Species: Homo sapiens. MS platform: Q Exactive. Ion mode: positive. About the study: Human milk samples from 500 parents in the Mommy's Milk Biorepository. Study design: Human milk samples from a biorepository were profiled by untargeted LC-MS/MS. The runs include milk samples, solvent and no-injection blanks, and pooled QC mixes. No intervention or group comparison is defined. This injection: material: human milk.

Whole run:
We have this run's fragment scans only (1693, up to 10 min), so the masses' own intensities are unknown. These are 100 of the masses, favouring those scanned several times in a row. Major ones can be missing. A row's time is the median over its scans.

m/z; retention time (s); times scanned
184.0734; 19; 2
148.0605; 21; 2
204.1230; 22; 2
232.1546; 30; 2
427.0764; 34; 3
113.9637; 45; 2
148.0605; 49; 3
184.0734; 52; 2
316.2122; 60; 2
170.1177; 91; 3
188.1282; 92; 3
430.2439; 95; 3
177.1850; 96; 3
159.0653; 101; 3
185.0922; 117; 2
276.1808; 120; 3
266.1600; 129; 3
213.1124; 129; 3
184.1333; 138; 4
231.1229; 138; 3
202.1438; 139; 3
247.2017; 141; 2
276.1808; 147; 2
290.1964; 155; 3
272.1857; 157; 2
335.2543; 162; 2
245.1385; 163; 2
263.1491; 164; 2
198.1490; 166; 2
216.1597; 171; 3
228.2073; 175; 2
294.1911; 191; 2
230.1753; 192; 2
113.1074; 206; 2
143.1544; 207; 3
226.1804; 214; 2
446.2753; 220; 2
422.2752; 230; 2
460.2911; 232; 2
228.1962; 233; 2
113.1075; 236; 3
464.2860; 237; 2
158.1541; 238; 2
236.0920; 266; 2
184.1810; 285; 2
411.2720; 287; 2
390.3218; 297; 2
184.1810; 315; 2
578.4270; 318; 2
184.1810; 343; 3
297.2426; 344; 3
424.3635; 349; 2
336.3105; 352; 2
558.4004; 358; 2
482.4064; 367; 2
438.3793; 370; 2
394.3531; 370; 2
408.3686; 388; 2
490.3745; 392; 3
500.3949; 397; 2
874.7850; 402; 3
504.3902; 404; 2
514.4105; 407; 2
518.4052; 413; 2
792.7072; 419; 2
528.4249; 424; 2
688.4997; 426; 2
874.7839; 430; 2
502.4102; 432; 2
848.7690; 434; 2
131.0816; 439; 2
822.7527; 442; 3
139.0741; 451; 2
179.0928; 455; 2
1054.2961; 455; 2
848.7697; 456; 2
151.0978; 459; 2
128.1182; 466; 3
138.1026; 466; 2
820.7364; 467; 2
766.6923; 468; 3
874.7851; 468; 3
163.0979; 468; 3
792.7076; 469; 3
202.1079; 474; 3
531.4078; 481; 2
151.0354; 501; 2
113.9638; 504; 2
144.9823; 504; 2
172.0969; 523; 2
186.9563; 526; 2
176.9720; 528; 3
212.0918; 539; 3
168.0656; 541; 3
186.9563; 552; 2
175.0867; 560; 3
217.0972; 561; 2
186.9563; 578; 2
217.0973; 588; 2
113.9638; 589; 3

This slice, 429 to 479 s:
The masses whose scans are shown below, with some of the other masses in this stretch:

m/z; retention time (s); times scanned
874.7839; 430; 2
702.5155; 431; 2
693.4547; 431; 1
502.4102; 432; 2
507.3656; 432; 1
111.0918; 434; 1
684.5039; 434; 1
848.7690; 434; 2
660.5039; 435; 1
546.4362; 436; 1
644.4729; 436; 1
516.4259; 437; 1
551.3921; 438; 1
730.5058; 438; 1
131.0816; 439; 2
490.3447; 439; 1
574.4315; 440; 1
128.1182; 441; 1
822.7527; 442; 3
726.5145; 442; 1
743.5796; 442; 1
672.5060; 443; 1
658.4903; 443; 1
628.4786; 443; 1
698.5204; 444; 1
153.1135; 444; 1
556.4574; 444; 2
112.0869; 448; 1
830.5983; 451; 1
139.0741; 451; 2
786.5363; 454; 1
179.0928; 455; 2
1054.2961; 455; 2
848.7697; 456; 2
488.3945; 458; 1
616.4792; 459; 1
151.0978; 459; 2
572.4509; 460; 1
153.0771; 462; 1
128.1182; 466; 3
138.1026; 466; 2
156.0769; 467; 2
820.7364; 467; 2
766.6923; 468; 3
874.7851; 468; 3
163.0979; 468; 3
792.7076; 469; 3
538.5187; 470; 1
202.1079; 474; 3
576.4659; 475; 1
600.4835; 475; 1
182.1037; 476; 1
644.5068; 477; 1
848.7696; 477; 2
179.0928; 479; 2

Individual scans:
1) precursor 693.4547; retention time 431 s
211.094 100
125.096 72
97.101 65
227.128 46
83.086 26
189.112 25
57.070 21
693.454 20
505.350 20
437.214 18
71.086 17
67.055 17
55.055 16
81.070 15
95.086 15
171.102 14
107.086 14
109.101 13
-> Ion formula probably C37H66NaO10+.
Peaks: 55.055 = C4H7+; 57.070 = C4H9+; 67.055 = C5H7+; 71.086 = C5H11+; 81.070 = C6H9+; 83.086 = C6H11+; 95.086 = C7H11+; 97.101 = C7H13+; 107.086 = C8H11+; 109.101 = C8H13+; 125.096 = C8H13O+; 171.102 = C9H15O3+; 189.112 = C9H17O4+; 211.094 = C9H16NaO4+; 227.128 = C12H19O4+; 437.214 = C21H34NaO8+; 505.350 = C28H50NaO6+; 693.454 = C37H66NaO10+ precursor

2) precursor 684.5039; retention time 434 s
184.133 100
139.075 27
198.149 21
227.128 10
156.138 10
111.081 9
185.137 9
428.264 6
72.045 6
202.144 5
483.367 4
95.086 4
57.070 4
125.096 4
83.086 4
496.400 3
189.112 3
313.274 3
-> Small ions: 156.138 C9H18NO+, 139.075 C8H11O2+, 111.081 C7H11O+, 72.045 C3H6NO+. Tentative formulas, best first: C38H70NO9+, score 0.36.

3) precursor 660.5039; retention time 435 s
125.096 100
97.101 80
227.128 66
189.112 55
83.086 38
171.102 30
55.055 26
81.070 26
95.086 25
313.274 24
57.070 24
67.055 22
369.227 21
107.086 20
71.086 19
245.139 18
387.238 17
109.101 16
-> Ion formula probably C36H70NO9+.
Peaks: 55.055 = C4H7+; 57.070 = C4H9+; 67.055 = C5H7+; 71.086 = C5H11+; 81.070 = C6H9+; 83.086 = C6H11+; 95.086 = C7H11+; 97.101 = C7H13+; 107.086 = C8H11+; 109.101 = C8H13+; 125.096 = C8H13O+; 171.102 = C9H15O3+; 189.112 = C9H17O4+; 227.128 = C12H19O4+; 245.139 = C12H21O5+; 313.274 = C19H37O3+; 387.238 = C20H35O7+

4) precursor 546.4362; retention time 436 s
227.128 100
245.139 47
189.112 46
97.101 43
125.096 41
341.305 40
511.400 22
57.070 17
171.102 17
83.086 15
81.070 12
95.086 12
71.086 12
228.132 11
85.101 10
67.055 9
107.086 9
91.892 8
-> Ion C30H60NO7+, likely [M+NH4]+ of C30H56O7; structure open. Class: Glycerolipids.
Peaks: 57.070 = C4H9+; 67.055 = C5H7+; 71.086 = C5H11+; 81.070 = C6H9+; 83.086 = C6H11+; 85.101 = C6H13+; 95.086 = C7H11+; 97.101 = C7H13+; 107.086 = C8H11+; 125.096 = C8H13O+; 171.102 = C9H15O3+; 189.112 = C9H17O4+; 227.128 = C12H19O4+; 245.139 = C12H21O5+; 341.305 = C21H41O3+; 511.400 = C30H55O6+ (loss of H2O + NH3)

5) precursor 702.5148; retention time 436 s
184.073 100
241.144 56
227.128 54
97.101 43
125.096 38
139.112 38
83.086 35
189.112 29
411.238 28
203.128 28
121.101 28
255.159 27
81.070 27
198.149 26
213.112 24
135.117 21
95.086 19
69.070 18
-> Small ions: 139.112 C9H15O+, 135.117 C10H15+, 125.096 C8H13O+, 121.101 C9H13+, 97.101 C7H13+, 95.086 C7H11+, 83.086 C6H11+, 81.070 C6H9+, 69.070 C5H9+.

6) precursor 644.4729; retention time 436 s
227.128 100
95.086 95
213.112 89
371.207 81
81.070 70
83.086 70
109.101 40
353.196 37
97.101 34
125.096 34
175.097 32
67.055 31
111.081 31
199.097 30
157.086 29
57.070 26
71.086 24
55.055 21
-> Ion formula probably C35H66NO9+.
Peaks: 55.055 = C4H7+; 57.070 = C4H9+; 67.055 = C5H7+; 71.086 = C5H11+; 81.070 = C6H9+; 83.086 = C6H11+; 95.086 = C7H11+; 97.101 = C7H13+; 109.101 = C8H13+; 111.081 = C7H11O+; 125.096 = C8H13O+; 157.086 = C8H13O3+; 175.097 = C8H15O4+; 199.097 = C10H15O4+; 213.112 = C11H17O4+; 227.128 = C12H19O4+; 353.196 = C19H29O6+; 371.207 = C19H31O7+

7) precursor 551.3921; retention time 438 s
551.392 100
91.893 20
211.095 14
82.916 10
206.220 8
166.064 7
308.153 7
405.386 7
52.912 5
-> Comes out with scan 4, and together they fit one molecule, C30H56O7, as [M+NH4]+ there and [M+Na]+ here. That would make the ion C30H56NaO7+.

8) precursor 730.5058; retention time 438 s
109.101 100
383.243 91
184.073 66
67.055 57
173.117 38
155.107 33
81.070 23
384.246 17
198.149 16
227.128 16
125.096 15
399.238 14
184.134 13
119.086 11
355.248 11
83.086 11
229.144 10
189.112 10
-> Small ions: 173.117 C9H17O3+, 155.107 C9H15O2+, 125.096 C8H13O+, 119.086 C9H11+, 109.101 C8H13+, 83.086 C6H11+, 81.070 C6H9+, 67.055 C5H7+.

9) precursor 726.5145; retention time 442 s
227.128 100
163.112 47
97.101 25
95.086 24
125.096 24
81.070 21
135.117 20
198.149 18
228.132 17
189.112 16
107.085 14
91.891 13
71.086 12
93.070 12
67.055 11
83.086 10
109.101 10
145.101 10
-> Ion C40H72NO10+, likely [M+NH4]+ of C40H68O10; structure open.
Peaks: 67.055 = C5H7+; 71.086 = C5H11+; 81.070 = C6H9+; 83.086 = C6H11+; 93.070 = C7H9+; 95.086 = C7H11+; 97.101 = C7H13+; 107.085 = C8H11+; 109.101 = C8H13+; 125.096 = C8H13O+; 135.117 = C10H15+; 145.101 = C11H13+; 163.112 = C11H15O+; 189.112 = C9H17O4+; 198.149 = C11H20NO2+; 227.128 = C12H19O4+

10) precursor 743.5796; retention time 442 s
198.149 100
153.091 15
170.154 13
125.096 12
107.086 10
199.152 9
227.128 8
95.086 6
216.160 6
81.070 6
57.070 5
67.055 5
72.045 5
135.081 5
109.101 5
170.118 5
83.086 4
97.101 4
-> Small ions: 170.154 C10H20NO+, 153.091 C9H13O2+, 125.096 C8H13O+, 107.086 C8H11+, 95.086 C7H11+, 81.070 C6H9+, 72.045 C3H6NO+, 67.055 C5H7+. Tentative formulas, best first: C41H79N2O9+, score 0.32.

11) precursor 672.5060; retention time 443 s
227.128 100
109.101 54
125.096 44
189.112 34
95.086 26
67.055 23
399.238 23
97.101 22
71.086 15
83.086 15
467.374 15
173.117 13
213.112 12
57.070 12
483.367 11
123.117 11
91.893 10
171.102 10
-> Ion formula probably C37H70NO9+.
Peaks: 57.070 = C4H9+; 67.055 = C5H7+; 71.086 = C5H11+; 83.086 = C6H11+; 95.086 = C7H11+; 97.101 = C7H13+; 109.101 = C8H13+; 123.117 = C9H15+; 125.096 = C8H13O+; 171.102 = C9H15O3+; 173.117 = C9H17O3+; 189.112 = C9H17O4+; 213.112 = C11H17O4+; 227.128 = C12H19O4+; 399.238 = C21H35O7+; 467.374 = C28H51O5+

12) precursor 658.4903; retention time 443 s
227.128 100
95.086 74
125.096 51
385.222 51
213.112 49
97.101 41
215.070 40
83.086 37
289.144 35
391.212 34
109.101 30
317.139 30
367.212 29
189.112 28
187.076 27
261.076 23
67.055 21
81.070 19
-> Ion formula probably C36H68NO9+.
Peaks: 67.055 = C5H7+; 81.070 = C6H9+; 83.086 = C6H11+; 95.086 = C7H11+; 97.101 = C7H13+; 109.101 = C8H13+; 125.096 = C8H13O+; 187.076 = C12H11O2+; 189.112 = C9H17O4+; 213.112 = C11H17O4+; 215.070 = C13H11O3+; 227.128 = C12H19O4+; 261.076 = C14H13O5+; 289.144 = C17H21O4+; 317.139 = C18H21O5+; 385.222 = C20H33O7+

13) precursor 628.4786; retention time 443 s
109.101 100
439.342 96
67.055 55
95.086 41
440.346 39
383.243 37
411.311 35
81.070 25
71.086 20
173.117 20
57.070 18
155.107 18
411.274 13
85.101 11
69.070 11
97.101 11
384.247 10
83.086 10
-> Ion formula probably C35H66NO8+.
Peaks: 57.070 = C4H9+; 67.055 = C5H7+; 69.070 = C5H9+; 71.086 = C5H11+; 81.070 = C6H9+; 83.086 = C6H11+; 85.101 = C6H13+; 95.086 = C7H11+; 97.101 = C7H13+; 109.101 = C8H13+; 155.107 = C9H15O2+; 173.117 = C9H17O3+; 383.243 = C21H35O6+; 411.274 = C23H39O6+; 411.311 = C24H43O5+; 439.342 = C26H47O5+

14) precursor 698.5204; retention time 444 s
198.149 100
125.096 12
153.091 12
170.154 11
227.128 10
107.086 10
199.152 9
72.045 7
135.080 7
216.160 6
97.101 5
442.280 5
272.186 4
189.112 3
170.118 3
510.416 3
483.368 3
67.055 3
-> Ion formula probably C39H72NO9+. Another ion of the same compound would help confirm this.
Peaks: 72.045 = C3H6NO+; 97.101 = C7H13+; 107.086 = C8H11+; 125.096 = C8H13O+; 135.080 = C9H11O+; 153.091 = C9H13O2+; 170.154 = C10H20NO+; 198.149 = C11H20NO2+; 216.160 = C11H22NO3+; 227.128 = C12H19O4+; 442.280 = C23H40NO7+

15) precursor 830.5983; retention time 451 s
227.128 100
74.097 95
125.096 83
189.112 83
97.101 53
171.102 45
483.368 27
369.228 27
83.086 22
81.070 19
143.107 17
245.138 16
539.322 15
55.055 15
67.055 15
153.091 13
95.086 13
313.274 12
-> Ion formula probably C45H84NO12+.
Peaks: 55.055 = C4H7+; 67.055 = C5H7+; 81.070 = C6H9+; 83.086 = C6H11+; 95.086 = C7H11+; 97.101 = C7H13+; 125.096 = C8H13O+; 143.107 = C8H15O2+; 153.091 = C9H13O2+; 171.102 = C9H15O3+; 189.112 = C9H17O4+; 227.128 = C12H19O4+; 245.138 = C12H21O5+; 313.274 = C19H37O3+; 369.228 = C20H33O6+; 483.368 = C28H51O6+

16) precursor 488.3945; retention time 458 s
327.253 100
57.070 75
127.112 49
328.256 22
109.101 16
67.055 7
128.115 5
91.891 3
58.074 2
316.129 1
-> Ion formula probably C27H54NO6+.
Peaks: 57.070 = C4H9+; 67.055 = C5H7+; 109.101 = C8H13+; 127.112 = C8H15O+; 327.253 = C19H35O4+

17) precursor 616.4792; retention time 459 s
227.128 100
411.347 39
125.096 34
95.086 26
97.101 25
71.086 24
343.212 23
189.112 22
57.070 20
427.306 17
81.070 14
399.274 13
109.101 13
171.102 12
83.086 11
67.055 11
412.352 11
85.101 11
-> Ion formula probably C34H66NO8+.
Peaks: 57.070 = C4H9+; 67.055 = C5H7+; 71.086 = C5H11+; 81.070 = C6H9+; 83.086 = C6H11+; 85.101 = C6H13+; 95.086 = C7H11+; 97.101 = C7H13+; 109.101 = C8H13+; 125.096 = C8H13O+; 171.102 = C9H15O3+; 189.112 = C9H17O4+; 227.128 = C12H19O4+; 343.212 = C18H31O6+; 399.274 = C22H39O6+; 411.347 = C25H47O4+; 427.306 = C24H43O6+

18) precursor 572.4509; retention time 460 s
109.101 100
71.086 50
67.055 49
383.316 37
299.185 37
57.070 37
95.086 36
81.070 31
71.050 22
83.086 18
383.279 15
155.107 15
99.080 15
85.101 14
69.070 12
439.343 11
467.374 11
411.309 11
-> Ion formula probably C32H62NO7+.
Peaks: 57.070 = C4H9+; 67.055 = C5H7+; 69.070 = C5H9+; 71.050 = C4H7O+; 71.086 = C5H11+; 81.070 = C6H9+; 83.086 = C6H11+; 85.101 = C6H13+; 95.086 = C7H11+; 99.080 = C6H11O+; 109.101 = C8H13+; 155.107 = C9H15O2+; 299.185 = C16H27O5+; 383.279 = C22H39O5+; 383.316 = C23H43O4+; 439.343 = C26H47O5+; 467.374 = C28H51O5+

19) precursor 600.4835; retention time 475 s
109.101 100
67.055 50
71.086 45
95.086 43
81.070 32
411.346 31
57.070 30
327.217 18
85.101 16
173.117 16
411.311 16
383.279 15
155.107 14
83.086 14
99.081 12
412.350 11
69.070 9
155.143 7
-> Ion formula probably C34H66NO7+.
Peaks: 57.070 = C4H9+; 67.055 = C5H7+; 69.070 = C5H9+; 71.086 = C5H11+; 81.070 = C6H9+; 83.086 = C6H11+; 85.101 = C6H13+; 95.086 = C7H11+; 99.081 = C6H11O+; 109.101 = C8H13+; 155.107 = C9H15O2+; 155.143 = C10H19O+; 173.117 = C9H17O3+; 327.217 = C18H31O5+; 383.279 = C22H39O5+; 411.311 = C24H43O5+; 411.346 = C25H47O4+

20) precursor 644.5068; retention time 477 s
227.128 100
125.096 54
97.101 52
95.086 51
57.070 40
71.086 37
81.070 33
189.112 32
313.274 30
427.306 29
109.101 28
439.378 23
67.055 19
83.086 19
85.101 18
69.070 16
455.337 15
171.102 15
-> Small ions: 171.102 C9H15O3+, 125.096 C8H13O+, 109.101 C8H13+, 97.101 C7H13+, 95.086 C7H11+, 85.101 C6H13+, 83.086 C6H11+, 81.070 C6H9+, 71.086 C5H11+, 69.070 C5H9+, 67.055 C5H7+.

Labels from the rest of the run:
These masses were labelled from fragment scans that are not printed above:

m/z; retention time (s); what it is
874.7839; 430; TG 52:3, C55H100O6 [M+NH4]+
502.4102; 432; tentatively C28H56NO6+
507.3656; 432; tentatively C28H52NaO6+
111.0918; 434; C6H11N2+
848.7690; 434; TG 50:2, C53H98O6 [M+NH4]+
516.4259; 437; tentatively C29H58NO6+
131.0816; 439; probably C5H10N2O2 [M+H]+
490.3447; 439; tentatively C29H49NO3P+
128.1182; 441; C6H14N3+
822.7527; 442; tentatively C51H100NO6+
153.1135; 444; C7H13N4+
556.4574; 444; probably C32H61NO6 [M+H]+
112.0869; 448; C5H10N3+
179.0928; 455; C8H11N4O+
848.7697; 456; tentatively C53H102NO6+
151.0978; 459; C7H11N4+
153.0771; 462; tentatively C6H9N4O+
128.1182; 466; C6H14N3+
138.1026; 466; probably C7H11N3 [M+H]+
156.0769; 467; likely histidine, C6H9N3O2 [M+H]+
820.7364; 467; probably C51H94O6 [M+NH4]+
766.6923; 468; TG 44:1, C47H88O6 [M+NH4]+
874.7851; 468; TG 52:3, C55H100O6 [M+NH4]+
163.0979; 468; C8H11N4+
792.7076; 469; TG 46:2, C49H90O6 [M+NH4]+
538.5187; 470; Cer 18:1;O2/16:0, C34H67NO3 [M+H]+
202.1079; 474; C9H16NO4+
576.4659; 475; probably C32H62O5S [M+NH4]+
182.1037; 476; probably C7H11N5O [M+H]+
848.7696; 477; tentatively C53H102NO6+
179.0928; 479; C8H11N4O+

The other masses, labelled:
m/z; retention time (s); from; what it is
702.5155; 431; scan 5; unknown
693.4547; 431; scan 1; tentatively C37H66NaO10+
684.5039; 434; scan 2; unknown
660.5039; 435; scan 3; tentatively C36H70NO9+
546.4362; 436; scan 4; probably C30H56O7 [M+NH4]+
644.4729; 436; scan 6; tentatively C35H66NO9+
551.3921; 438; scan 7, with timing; probably [M+Na]+ of the molecule that gives 546.4362 (C30H56O7)
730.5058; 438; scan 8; unknown
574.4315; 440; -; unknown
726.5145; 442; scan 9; probably C40H68O10 [M+NH4]+
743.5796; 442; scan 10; unknown
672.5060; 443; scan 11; tentatively C37H70NO9+
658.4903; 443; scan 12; tentatively C36H68NO9+
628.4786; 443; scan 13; tentatively C35H66NO8+
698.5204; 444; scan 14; tentatively C39H72NO9+
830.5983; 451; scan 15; tentatively C45H84NO12+
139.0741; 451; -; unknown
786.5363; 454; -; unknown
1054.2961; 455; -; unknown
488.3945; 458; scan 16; tentatively C27H54NO6+
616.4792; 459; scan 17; tentatively C34H66NO8+
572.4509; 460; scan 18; tentatively C32H62NO7+
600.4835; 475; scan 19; tentatively C34H66NO7+
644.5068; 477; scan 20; unknown

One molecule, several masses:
- At 436 s, 2 masses probably come from one molecule, C30H56O7: 546.4362 [M+NH4]+ and 551.3921 [M+Na]+.